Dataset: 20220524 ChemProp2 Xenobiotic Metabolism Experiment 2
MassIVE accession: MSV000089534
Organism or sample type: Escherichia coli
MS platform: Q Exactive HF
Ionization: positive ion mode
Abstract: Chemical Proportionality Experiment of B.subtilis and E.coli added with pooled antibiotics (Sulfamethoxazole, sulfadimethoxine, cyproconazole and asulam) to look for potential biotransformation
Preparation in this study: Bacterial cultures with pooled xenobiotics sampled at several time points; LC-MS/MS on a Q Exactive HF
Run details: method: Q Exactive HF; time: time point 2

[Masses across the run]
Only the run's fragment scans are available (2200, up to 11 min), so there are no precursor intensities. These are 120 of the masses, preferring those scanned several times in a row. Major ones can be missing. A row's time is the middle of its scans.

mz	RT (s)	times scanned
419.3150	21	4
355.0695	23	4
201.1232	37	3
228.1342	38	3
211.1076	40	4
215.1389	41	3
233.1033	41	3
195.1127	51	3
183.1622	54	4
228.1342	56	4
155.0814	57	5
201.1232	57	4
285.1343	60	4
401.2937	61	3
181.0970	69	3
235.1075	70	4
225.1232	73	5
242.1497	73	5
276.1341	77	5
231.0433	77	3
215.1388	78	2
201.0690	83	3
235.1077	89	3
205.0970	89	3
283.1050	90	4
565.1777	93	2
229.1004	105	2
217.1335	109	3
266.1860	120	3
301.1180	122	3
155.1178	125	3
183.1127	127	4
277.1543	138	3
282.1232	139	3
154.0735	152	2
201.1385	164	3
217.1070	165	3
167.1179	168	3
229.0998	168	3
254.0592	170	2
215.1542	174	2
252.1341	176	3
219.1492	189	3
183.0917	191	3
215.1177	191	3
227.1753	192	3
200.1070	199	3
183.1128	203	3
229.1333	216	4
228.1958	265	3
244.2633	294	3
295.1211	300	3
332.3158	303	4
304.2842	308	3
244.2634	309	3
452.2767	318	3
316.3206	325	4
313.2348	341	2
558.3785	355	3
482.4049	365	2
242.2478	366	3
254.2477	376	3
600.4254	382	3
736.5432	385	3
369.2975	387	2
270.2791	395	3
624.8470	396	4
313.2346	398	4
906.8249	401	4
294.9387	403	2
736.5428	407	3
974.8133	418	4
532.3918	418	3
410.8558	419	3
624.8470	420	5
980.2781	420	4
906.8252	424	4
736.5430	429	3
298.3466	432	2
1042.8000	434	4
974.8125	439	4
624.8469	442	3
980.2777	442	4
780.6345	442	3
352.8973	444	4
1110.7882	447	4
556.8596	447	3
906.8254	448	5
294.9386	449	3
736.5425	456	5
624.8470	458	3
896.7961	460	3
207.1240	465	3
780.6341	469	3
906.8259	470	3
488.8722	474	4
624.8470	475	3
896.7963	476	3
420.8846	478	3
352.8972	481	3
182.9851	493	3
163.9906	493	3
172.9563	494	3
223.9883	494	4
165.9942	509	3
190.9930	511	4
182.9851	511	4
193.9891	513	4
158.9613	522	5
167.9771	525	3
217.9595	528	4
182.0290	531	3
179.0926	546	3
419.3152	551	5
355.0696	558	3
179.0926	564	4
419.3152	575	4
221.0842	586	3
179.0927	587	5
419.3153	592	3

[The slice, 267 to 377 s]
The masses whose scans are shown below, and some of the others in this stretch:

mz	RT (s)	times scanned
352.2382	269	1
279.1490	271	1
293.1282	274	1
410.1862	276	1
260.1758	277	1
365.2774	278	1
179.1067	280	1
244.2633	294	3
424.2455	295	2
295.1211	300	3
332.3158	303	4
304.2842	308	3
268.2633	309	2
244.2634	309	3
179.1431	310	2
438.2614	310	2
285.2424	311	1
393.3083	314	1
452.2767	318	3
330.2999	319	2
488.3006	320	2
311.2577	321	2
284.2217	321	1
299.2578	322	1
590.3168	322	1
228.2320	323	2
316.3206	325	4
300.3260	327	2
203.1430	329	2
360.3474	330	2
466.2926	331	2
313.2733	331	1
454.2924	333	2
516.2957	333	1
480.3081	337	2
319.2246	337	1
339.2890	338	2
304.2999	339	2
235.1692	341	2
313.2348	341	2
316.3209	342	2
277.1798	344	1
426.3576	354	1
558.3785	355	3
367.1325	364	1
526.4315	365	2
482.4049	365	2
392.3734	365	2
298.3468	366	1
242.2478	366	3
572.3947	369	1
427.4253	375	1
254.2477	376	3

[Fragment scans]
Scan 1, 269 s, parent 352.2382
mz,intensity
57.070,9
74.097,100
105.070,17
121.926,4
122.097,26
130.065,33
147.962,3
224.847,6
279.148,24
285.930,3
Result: Level 4: C22H29N3O | [M+H]+.
Annotated peaks: 130.065 C9H8N+; 122.097 C8H12N+; 105.070 C8H9+; 74.097 C4H12N+; 57.070 C4H9+

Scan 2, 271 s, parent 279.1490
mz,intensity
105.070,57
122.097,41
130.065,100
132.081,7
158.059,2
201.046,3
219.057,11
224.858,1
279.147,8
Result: Composition C18H19N2O+; not identified further. Confidence 1.00.
Annotated peaks: 279.147 precursor; 132.081 C9H10N+; 130.065 C9H8N+; 122.097 C8H12N+; 105.070 C8H9+

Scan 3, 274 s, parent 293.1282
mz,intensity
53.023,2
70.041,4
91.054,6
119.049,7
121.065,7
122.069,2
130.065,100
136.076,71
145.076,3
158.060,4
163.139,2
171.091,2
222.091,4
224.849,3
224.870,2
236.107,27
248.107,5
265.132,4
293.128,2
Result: Ion formula probably C18H17N2O2+. Possibly formed in the source. Confidence 0.76.
Annotated peaks: 293.128 precursor; 248.107 C17H14NO+; 236.107 C16H14NO+; 136.076 C8H10NO+; 130.065 C9H8N+; 121.065 C8H9O+; 119.049 C8H7O+; 91.054 C7H7+

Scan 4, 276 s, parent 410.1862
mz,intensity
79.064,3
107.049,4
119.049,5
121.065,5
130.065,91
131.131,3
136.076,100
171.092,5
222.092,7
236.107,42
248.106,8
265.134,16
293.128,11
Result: Likely formula C26H23N3O2 ([M+H]+, ion C26H24N3O2+). Confidence 0.99.
Annotated peaks: 293.128 C18H17N2O2+; 265.134 C17H17N2O+; 236.107 C16H14NO+; 222.092 C15H12NO+; 171.092 C11H11N2+; 136.076 C8H10NO+; 130.065 C9H8N+; 121.065 C8H9O+; 119.049 C8H7O+
Possible structures for C26H23N3O2 [M+H]+ (probability): O=C(Cc1c[nH]c2ccccc12)NCC(c1ccc(O)cc1)c1c[nH]c2ccccc12 (in silico) (0.14); none of these (0.86)

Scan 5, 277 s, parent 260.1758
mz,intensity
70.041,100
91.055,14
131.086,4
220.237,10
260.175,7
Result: Likely formula C15H21N3O ([M+H]+, ion C15H22N3O+). Confidence 0.99. Class: Benzene and substituted derivatives.
Annotated peaks: 260.175 precursor; 91.055 C7H7+

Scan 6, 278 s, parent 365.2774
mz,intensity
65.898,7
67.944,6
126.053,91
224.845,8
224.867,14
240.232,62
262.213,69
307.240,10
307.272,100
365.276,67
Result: Lauramidopropyl betaine, CCCCCCCCCCCC(=O)NCCC[N+](C)(C)CC(=O)[O-] or a close isomer (C19H38N2O3, [M+Na]+). Confidence 0.93. Class: Carboxylic acids and derivatives.
Annotated peaks: 365.276 precursor; 307.272 C17H36N2NaO+; 262.213 C15H29NNaO+; 240.232 C15H30NO+; 126.053 C4H9NNaO2+

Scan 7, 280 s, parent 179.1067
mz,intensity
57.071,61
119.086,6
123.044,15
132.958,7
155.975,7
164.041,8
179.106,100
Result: Likely formula C11H14O2 ([M+H]+, ion C11H15O2+). Confidence 0.98.
Annotated peaks: 179.106 precursor; 123.044 C7H7O2+; 119.086 C9H11+; 57.071 C4H9+
Possible structures for C11H14O2 [M+H]+ (probability): 4-tert-Butylbenzoic acid, CC(C)(C)c1ccc(C(=O)O)cc1 (0.32); 5-tert-butyl-2-hydroxybenzaldehyde, CC(C)(C)c1ccc(O)c(C=O)c1 (0.04); none of these (0.64)

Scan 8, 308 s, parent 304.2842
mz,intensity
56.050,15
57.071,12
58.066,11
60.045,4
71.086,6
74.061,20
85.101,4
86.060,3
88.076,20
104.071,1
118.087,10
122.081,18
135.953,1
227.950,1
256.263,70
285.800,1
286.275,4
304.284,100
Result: Composition C17H38NO3+; not identified further. Confidence 0.98. Class: Organonitrogen compounds.
Annotated peaks: 304.284 precursor; 286.275 C17H36NO2+; 256.263 C16H34NO+; 122.081 C4H12NO3+; 118.087 C5H12NO2+; 88.076 C4H10NO+; 86.060 C4H8NO+; 85.101 C6H13+; 74.061 C3H8NO+; 71.086 C5H11+; 60.045 C2H6NO+; 58.066 C3H8N+; 57.071 C4H9+; 56.050 C3H6N+

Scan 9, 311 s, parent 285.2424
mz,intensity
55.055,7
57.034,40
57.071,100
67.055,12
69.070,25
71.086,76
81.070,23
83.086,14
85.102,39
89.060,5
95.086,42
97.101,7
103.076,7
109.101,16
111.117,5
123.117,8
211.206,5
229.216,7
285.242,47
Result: Composition C17H33O3+; not identified further. Confidence 1.00. Class: Glycerolipids.
Annotated peaks: 285.242 precursor; 229.216 C14H29O2+; 211.206 C14H27O+; 123.117 C9H15+; 111.117 C8H15+; 109.101 C8H13+; 103.076 C5H11O2+; 97.101 C7H13+; 95.086 C7H11+; 85.102 C6H13+; 83.086 C6H11+; 81.070 C6H9+; 71.086 C5H11+; 69.070 C5H9+; 67.055 C5H7+; 57.071 C4H9+; 57.034 C3H5O+; 55.055 C4H7+

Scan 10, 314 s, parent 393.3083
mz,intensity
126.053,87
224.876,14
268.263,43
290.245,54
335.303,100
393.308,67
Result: Likely Myristamidopropyl betaine, CCCCCCCCCCCCCC(=O)NCCC[N+](C)(C)CC(=O)[O-] or a close isomer (C21H42N2O3, [M+Na]+). Confidence 0.74.
Annotated peaks: 393.308 precursor; 335.303 C19H40N2NaO+; 290.245 C17H33NNaO+; 268.263 C17H34NO+; 126.053 C4H9NNaO2+

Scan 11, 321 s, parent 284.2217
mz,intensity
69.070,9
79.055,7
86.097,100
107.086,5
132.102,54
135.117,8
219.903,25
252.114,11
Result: Likely formula C16H29NO3 ([M+H]+, ion C16H30NO3+). Confidence 0.71.
Annotated peaks: 135.117 C10H15+; 132.102 C6H14NO2+; 107.086 C8H11+; 86.097 C5H12N+; 79.055 C6H7+; 69.070 C5H9+

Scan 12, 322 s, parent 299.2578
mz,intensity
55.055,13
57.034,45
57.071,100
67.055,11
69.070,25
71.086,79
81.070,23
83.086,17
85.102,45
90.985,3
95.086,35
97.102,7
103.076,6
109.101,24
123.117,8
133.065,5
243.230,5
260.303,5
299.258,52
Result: Composition C18H35O3+; not identified further. Confidence 1.00. Class: Glycerolipids.
Annotated peaks: 299.258 precursor; 123.117 C9H15+; 109.101 C8H13+; 103.076 C5H11O2+; 97.102 C7H13+; 95.086 C7H11+; 85.102 C6H13+; 83.086 C6H11+; 81.070 C6H9+; 71.086 C5H11+; 69.070 C5H9+; 67.055 C5H7+; 57.071 C4H9+; 57.034 C3H5O+; 55.055 C4H7+

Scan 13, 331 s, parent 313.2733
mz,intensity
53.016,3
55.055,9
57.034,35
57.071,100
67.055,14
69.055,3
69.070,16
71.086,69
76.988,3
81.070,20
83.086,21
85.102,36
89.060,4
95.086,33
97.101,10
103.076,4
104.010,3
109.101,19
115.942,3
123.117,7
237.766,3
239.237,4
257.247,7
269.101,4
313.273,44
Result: Composition C19H37O3+; not identified further. Confidence 1.00. Class: Glycerolipids. Possibly formed in the source.
Annotated peaks: 313.273 precursor; 123.117 C9H15+; 109.101 C8H13+; 103.076 C5H11O2+; 97.101 C7H13+; 95.086 C7H11+; 85.102 C6H13+; 83.086 C6H11+; 81.070 C6H9+; 71.086 C5H11+; 69.070 C5H9+; 67.055 C5H7+; 57.071 C4H9+; 57.034 C3H5O+; 55.055 C4H7+

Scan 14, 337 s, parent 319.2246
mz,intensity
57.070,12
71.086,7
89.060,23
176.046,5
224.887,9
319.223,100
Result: Composition C18H32NaO3+; not identified further. This ion alone may not settle the call. Confidence 0.94.
Annotated peaks: 319.223 precursor; 71.086 C5H11+; 57.070 C4H9+

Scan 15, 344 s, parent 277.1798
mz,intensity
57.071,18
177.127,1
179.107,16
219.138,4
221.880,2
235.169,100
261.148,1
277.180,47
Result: Composition C17H25O3+; not identified further. Confidence 0.99.
Annotated peaks: 277.180 precursor; 235.169 C15H23O2+; 179.107 C11H15O2+; 57.071 C4H9+

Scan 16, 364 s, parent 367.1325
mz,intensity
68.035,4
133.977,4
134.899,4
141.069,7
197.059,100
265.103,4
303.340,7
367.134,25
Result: Likely formula C25H18O3 ([M+H]+, ion C25H19O3+). Confidence 0.91. Class: Benzene and substituted derivatives. This scan alone may not settle the call.
Annotated peaks: 367.134 precursor; 197.059 C13H9O2+; 141.069 C11H9+
Possible structures for C25H18O3 [M+H]+ (probability): bis(4-phenoxyphenyl)methanone, O=C(c1ccc(Oc2ccccc2)cc1)c1ccc(Oc2ccccc2)cc1 (0.42); bis[4-(4-hydroxyphenyl)phenyl]methanone, O=C(c1ccc(-c2ccc(O)cc2)cc1)c1ccc(-c2ccc(O)cc2)cc1 (0.03); none of these (0.55)

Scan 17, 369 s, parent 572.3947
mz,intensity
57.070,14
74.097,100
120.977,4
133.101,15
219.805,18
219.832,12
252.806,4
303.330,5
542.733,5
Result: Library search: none. Tentative formulas, best first: C34H54NO6+, score 0.58. If C34H54NO6+: assigned product ions: 133.101 C10H13+, 57.070 C4H9+.

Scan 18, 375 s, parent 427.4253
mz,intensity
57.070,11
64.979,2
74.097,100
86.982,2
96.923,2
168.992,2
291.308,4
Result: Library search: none. Tentative formulas, best first: C26H55N2O2+, score 0.64. Top candidate: [M+H]+ of C26H54N2O2. If C26H55N2O2+: fragments: 74.097 C4H12N+, 57.070 C4H9+.

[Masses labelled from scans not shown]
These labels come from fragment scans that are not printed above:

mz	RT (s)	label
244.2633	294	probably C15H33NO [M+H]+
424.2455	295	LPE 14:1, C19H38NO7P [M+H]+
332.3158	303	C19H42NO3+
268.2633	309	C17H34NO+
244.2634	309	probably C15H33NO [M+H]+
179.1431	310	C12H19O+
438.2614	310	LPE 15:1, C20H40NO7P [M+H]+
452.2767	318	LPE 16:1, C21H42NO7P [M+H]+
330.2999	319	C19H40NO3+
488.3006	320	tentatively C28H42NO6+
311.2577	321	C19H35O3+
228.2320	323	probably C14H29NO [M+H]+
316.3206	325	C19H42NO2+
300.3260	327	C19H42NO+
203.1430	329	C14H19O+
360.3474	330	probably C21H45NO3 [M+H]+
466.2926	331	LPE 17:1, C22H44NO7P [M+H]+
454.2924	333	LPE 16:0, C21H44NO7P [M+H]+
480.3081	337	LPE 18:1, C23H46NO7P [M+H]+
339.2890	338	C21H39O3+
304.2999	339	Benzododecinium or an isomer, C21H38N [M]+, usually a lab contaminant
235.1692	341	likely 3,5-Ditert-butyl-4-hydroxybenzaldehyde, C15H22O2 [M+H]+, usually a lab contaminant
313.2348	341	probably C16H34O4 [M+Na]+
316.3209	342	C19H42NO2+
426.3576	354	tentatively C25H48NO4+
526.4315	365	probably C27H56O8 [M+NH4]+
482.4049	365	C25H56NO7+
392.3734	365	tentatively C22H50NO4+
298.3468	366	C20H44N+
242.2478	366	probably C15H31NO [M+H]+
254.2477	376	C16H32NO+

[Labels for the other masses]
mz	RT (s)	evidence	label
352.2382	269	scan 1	probably C22H29N3O [M+H]+
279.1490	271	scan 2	C18H19N2O+
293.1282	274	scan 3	tentatively C18H17N2O2+
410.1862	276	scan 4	probably C26H23N3O2 [M+H]+
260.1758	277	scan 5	probably C15H21N3O [M+H]+
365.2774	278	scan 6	Lauramidopropyl betaine or an isomer, C19H38N2O3 [M+Na]+, usually a lab contaminant
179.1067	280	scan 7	probably C11H14O2 [M+H]+
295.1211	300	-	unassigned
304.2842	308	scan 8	C17H38NO3+
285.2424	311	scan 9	C17H33O3+
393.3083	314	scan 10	likely Myristamidopropyl betaine or an isomer, C21H42N2O3 [M+Na]+, usually a lab contaminant
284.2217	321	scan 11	probably C16H29NO3 [M+H]+
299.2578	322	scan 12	C18H35O3+
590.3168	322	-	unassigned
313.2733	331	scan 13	C19H37O3+
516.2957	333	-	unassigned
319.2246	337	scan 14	probably C18H32NaO3+
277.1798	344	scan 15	C17H25O3+
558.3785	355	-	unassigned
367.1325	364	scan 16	probably C25H18O3 [M+H]+
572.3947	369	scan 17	unassigned
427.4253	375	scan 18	unassigned